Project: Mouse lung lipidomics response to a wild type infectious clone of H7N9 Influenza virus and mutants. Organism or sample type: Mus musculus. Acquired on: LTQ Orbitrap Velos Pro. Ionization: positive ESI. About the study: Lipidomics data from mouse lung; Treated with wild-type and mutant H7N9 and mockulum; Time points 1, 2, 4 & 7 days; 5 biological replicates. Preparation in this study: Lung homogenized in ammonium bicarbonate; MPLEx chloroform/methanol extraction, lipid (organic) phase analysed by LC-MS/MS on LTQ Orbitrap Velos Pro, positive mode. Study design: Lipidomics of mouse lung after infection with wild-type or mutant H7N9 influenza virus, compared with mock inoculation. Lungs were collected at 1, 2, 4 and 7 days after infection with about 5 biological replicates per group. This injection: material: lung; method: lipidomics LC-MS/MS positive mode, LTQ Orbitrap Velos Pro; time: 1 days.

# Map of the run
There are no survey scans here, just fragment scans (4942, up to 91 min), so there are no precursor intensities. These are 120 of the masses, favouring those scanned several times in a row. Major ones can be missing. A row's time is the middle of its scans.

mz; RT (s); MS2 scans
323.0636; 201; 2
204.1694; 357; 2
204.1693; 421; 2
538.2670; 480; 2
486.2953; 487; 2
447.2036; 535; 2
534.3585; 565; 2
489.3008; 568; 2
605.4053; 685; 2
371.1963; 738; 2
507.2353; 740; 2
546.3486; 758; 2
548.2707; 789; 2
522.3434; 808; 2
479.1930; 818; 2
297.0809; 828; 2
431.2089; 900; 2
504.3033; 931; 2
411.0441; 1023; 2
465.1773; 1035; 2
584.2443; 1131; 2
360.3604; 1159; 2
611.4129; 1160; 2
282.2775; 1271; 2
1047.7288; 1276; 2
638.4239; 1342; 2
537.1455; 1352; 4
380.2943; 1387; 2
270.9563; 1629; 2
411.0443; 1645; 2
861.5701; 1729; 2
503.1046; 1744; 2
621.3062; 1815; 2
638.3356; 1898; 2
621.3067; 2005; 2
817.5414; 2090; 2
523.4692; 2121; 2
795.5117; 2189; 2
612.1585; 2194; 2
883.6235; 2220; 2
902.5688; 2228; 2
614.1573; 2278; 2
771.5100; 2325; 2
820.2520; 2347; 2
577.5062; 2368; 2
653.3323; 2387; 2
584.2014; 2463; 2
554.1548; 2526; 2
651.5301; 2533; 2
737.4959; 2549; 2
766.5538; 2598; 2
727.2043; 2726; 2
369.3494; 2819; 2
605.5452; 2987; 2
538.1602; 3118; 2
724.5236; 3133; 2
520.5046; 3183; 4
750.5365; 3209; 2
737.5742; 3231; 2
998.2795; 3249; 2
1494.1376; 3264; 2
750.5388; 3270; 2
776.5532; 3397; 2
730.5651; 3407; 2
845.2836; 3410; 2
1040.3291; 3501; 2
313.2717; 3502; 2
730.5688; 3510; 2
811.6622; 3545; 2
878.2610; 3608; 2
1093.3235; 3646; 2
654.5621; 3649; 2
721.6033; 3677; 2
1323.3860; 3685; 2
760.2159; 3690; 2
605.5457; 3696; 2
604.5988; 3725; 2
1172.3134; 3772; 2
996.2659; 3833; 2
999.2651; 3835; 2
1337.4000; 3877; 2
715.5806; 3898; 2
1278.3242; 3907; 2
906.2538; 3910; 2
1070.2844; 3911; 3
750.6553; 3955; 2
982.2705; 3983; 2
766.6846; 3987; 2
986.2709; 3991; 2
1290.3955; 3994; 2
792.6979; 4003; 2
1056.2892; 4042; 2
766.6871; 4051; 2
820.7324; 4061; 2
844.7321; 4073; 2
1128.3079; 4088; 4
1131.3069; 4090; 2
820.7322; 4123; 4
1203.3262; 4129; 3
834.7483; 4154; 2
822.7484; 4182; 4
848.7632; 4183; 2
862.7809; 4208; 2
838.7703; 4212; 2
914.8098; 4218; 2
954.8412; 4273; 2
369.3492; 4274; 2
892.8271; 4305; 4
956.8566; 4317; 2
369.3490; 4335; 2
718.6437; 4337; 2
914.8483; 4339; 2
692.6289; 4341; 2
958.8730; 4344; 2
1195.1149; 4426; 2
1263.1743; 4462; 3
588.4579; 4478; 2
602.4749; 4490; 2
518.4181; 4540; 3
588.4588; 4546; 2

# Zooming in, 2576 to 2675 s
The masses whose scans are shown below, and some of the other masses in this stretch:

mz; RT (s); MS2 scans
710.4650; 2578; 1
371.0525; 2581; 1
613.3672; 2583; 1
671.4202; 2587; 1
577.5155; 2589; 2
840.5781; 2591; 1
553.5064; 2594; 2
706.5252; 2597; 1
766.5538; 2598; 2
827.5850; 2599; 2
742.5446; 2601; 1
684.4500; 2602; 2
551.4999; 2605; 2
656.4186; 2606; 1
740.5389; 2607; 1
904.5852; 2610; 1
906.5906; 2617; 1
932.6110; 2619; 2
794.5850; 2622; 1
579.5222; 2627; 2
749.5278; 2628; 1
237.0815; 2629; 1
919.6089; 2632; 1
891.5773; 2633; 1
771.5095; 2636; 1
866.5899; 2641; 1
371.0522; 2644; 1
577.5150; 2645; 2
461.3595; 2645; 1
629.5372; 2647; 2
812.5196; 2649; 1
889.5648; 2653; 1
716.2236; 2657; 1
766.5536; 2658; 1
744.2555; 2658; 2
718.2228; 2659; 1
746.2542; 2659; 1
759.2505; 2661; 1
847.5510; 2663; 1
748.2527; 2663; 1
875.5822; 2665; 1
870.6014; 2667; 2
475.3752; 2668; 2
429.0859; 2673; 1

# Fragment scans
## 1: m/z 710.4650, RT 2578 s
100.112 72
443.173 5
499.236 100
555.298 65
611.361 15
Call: Low-mass fragments fit 100.112 C6H14N+. Ranked ion formulas (unconfirmed): C35H68NO13+, score 0.28. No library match.

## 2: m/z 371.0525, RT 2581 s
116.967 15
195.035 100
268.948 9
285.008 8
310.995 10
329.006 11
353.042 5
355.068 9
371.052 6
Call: Likely metal adduct ion. This scan alone may not settle the call.

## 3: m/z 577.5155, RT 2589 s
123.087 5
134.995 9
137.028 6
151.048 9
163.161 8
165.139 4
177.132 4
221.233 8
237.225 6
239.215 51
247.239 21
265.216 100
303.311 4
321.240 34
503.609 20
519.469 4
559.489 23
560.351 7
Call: Tentative composition C37H69O4+.
Peaks: 321.240 C20H33O3+; 265.216 C17H29O2+

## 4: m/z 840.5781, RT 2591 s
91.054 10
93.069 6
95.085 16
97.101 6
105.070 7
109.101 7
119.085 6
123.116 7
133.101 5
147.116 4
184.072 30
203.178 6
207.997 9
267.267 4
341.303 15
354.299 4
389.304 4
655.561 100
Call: Low-mass fragments fit 133.101 C10H13+, 123.116 C9H15+, 119.085 C9H11+, 109.101 C8H13+, 105.070 C8H9+, 97.101 C7H13+, 95.085 C7H11+, 93.069 C7H9+, 91.054 C7H7+. No formula scored well. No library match.

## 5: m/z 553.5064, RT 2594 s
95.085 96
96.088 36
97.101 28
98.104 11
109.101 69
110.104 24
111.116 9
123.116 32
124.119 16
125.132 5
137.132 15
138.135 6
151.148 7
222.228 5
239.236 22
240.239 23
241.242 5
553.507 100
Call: Low-mass fragments fit 151.148 C11H19+, 137.132 C10H17+, 125.132 C9H17+, 123.116 C9H15+, 111.116 C8H15+, 109.101 C8H13+, 97.101 C7H13+, 95.085 C7H11+. No formula scored well. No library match.

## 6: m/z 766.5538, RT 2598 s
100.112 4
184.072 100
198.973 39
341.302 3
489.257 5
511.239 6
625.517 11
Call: Tentative composition C40H81NO10P+. This scan alone may not settle the call.
Peaks: 184.072 C5H15NO4P+

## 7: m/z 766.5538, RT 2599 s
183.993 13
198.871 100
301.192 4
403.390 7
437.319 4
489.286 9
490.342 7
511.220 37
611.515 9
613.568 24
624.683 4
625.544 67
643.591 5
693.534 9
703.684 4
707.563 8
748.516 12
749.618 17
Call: Tentative composition C40H81NO10P+. Much of the strong signal is not assigned to this ion.

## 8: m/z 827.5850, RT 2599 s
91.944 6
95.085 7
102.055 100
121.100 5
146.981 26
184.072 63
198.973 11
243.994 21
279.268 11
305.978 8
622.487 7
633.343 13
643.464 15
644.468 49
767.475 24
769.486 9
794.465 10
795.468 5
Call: Low-mass fragments fit 102.055 C4H8NO2+, 95.085 C7H11+. No formula scored well. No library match.

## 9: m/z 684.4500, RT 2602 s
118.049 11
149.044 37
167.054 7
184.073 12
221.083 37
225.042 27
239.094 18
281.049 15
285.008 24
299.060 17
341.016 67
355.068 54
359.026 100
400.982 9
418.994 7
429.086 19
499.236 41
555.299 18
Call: Low-mass fragments fit 149.044 C5H9O5+, 118.049 C4H8NO3+. No formula scored well. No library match.

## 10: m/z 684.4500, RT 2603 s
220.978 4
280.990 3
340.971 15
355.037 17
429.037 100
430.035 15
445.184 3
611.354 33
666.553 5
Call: Likely siloxane background ion. This scan alone may not settle the call.

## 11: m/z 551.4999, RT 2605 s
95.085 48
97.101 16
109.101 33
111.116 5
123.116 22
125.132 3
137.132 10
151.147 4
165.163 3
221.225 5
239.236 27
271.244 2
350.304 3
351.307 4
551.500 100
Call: Composition C35H67O4+; not identified further. Likely class: Glycerolipids.
Peaks: 551.500 C35H67O4+ (precursor); 239.236 C16H31O+; 221.225 C16H29+; 165.163 C12H21+; 151.147 C11H19+; 137.132 C10H17+; 125.132 C9H17+; 123.116 C9H15+; 111.116 C8H15+; 109.101 C8H13+; 97.101 C7H13+; 95.085 C7H11+

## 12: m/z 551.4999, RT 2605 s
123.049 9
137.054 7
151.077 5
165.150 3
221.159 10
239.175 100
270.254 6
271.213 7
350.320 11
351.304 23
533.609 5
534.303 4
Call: Composition C35H67O4+; not identified further. This scan alone may not settle the call.

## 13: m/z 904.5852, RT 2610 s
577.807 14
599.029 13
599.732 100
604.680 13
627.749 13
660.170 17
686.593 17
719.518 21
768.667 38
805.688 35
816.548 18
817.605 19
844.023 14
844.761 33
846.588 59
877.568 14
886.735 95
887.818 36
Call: Tentative composition C47H87NO13P+. Much of the strong signal is not assigned to this ion.

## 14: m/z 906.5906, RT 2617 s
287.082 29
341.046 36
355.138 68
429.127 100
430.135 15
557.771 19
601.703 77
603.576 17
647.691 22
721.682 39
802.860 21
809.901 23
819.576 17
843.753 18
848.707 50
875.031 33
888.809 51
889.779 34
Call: Tentative composition C47H87NO13P+. What was isolated is the M+2 isotope of that ion.

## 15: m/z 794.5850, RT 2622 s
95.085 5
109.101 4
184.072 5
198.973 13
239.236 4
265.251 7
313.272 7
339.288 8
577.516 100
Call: Tentative composition C42H85NO10P+.
Peaks: 577.516 C37H69O4+; 339.288 C21H39O3+; 313.272 C19H37O3+; 265.251 C18H33O+; 239.236 C16H31O+; 184.072 C5H15NO4P+; 95.085 C7H11+

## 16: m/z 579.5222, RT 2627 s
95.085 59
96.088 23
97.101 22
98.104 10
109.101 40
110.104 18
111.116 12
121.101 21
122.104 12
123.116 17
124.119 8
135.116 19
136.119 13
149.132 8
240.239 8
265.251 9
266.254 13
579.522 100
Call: Low-mass fragments fit 149.132 C11H17+, 135.116 C10H15+, 123.116 C9H15+, 121.101 C9H13+, 111.116 C8H15+, 109.101 C8H13+, 97.101 C7H13+, 95.085 C7H11+. No formula scored well. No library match.

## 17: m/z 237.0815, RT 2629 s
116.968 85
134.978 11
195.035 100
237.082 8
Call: Likely inorganic or metal-containing ion.

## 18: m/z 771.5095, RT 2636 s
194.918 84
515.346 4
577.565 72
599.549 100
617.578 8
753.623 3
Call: Tentative composition C42H76O10P+. This scan alone may not settle the call. Much of the strong signal is not assigned to this ion.

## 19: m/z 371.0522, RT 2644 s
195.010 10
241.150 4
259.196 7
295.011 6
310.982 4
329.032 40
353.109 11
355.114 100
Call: Likely metal adduct ion. This scan alone may not settle the call.

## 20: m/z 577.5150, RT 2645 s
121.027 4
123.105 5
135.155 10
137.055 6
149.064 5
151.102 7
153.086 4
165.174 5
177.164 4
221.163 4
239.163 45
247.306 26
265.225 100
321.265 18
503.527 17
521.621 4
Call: Composition C37H69O4+; not identified further. This scan alone may not settle the call.

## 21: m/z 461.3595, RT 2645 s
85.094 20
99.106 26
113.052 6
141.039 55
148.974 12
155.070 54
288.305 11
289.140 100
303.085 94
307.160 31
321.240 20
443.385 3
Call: Composition C29H49O4+; not identified further. This scan alone may not settle the call. Much of the strong signal is not assigned to this ion.

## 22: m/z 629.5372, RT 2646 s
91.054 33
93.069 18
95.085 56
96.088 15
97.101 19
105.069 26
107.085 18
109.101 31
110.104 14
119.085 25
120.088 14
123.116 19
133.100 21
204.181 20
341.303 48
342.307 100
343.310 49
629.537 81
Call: Low-mass fragments fit 133.100 C10H13+, 123.116 C9H15+, 119.085 C9H11+, 109.101 C8H13+, 107.085 C8H11+, 105.069 C8H9+, 97.101 C7H13+, 95.085 C7H11+, 93.069 C7H9+, 91.054 C7H7+. No formula scored well. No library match.

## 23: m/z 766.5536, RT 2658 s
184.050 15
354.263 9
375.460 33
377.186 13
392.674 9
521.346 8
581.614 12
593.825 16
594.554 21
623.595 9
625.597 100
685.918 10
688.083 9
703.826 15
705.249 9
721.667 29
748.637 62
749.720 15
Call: Tentative composition C40H81NO10P+. Much of the strong signal is not assigned to this ion.

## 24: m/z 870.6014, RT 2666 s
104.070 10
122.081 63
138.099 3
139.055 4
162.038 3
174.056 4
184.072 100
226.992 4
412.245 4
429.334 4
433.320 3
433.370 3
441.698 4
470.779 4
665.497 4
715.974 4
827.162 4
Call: Low-mass fragments fit 122.081 C4H12NO3+, 104.070 C4H10NO2+. No formula scored well. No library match.

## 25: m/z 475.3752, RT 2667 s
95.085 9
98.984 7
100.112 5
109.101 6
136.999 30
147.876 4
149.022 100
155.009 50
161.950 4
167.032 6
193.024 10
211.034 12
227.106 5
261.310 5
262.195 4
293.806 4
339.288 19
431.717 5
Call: Tentative composition C30H51O4+.
Candidates for C30H50O4 [M+H]+, with the chance of each: 2-docosoxycarbonylbenzoic acid, CCCCCCCCCCCCCCCCCCCCCCOC(=O)c1ccccc1C(=O)O: 0.14; Diundecyl phthalate, CCCCCCCCCCCOC(=O)c1ccccc1C(=O)OCCCCCCCCCCC: 0.12; bis(9-methyldecyl) benzene-1,2-dicarboxylate, CC(C)CCCCCCCCOC(=O)c1ccccc1C(=O)OCCCCCCCCC(C)C: 0.05; bis(2-ethylnonyl) benzene-1,2-dicarboxylate, CCCCCCCC(CC)COC(=O)c1ccccc1C(=O)OCC(CC)CCCCCCC: 0.03; 2-(20-methylhenicosoxycarbonyl)benzoic acid, CC(C)CCCCCCCCCCCCCCCCCCCOC(=O)c1ccccc1C(=O)O: 0.03; not listed: 0.63
Peaks: 339.288 C21H39O3+ (loss of C9H12O); 227.106 C15H15O2+; 167.032 C8H7O4+; 149.022 C8H5O3+; 109.101 C8H13+; 95.085 C7H11+

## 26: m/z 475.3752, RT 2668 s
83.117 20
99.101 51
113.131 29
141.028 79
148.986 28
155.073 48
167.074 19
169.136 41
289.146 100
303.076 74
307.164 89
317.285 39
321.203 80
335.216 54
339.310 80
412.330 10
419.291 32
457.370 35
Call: Tentative composition C30H51O4+. Much of the strong signal is not assigned to this ion.

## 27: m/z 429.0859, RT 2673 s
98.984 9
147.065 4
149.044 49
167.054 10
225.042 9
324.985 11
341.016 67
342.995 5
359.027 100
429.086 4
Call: Likely siloxane background ion.

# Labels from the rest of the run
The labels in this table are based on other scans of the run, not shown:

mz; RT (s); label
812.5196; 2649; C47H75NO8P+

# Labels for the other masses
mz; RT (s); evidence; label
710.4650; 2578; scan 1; no label
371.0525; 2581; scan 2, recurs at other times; probably a metal adduct ion (perhaps background, or a peak's tail)
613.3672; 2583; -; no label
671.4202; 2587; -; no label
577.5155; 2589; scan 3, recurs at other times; tentatively C37H69O4+ (perhaps background, or a peak's tail)
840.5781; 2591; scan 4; no label
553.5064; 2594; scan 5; no label
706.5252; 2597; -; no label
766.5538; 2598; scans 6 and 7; tentatively C40H81NO10P+
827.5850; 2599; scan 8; no label
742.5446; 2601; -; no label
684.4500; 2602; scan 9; no label
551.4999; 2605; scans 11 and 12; C35H67O4+
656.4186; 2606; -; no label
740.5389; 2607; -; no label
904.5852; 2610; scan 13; tentatively C47H87NO13P+ (the spectrum may be mixed)
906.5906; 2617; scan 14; perhaps an isotope peak of C47H87NO13P+
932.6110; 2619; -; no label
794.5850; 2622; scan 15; tentatively C42H85NO10P+
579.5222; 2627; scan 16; no label
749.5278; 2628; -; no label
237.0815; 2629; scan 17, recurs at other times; probably an inorganic or metal-containing ion (perhaps background, or a peak's tail)
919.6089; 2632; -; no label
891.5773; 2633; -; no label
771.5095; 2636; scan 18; tentatively C42H76O10P+ (the spectrum may be mixed)
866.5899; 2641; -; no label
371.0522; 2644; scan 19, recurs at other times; probably a metal adduct ion (perhaps background, or a peak's tail)
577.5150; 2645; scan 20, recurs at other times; probably C37H69O4+ (perhaps background, or a peak's tail)
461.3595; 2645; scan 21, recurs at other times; probably C29H49O4+ (the spectrum may be mixed) (perhaps background, or a peak's tail)
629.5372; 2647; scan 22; no label
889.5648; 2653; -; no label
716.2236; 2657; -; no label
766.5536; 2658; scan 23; tentatively C40H81NO10P+ (the spectrum may be mixed)
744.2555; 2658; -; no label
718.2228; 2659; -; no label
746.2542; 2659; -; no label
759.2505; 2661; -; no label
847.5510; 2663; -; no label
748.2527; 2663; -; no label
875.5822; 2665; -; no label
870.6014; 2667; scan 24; no label
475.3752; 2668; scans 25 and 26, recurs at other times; tentatively C30H51O4+ (perhaps background, or a peak's tail)
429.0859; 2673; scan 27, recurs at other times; probably a siloxane background ion (perhaps background, or a peak's tail)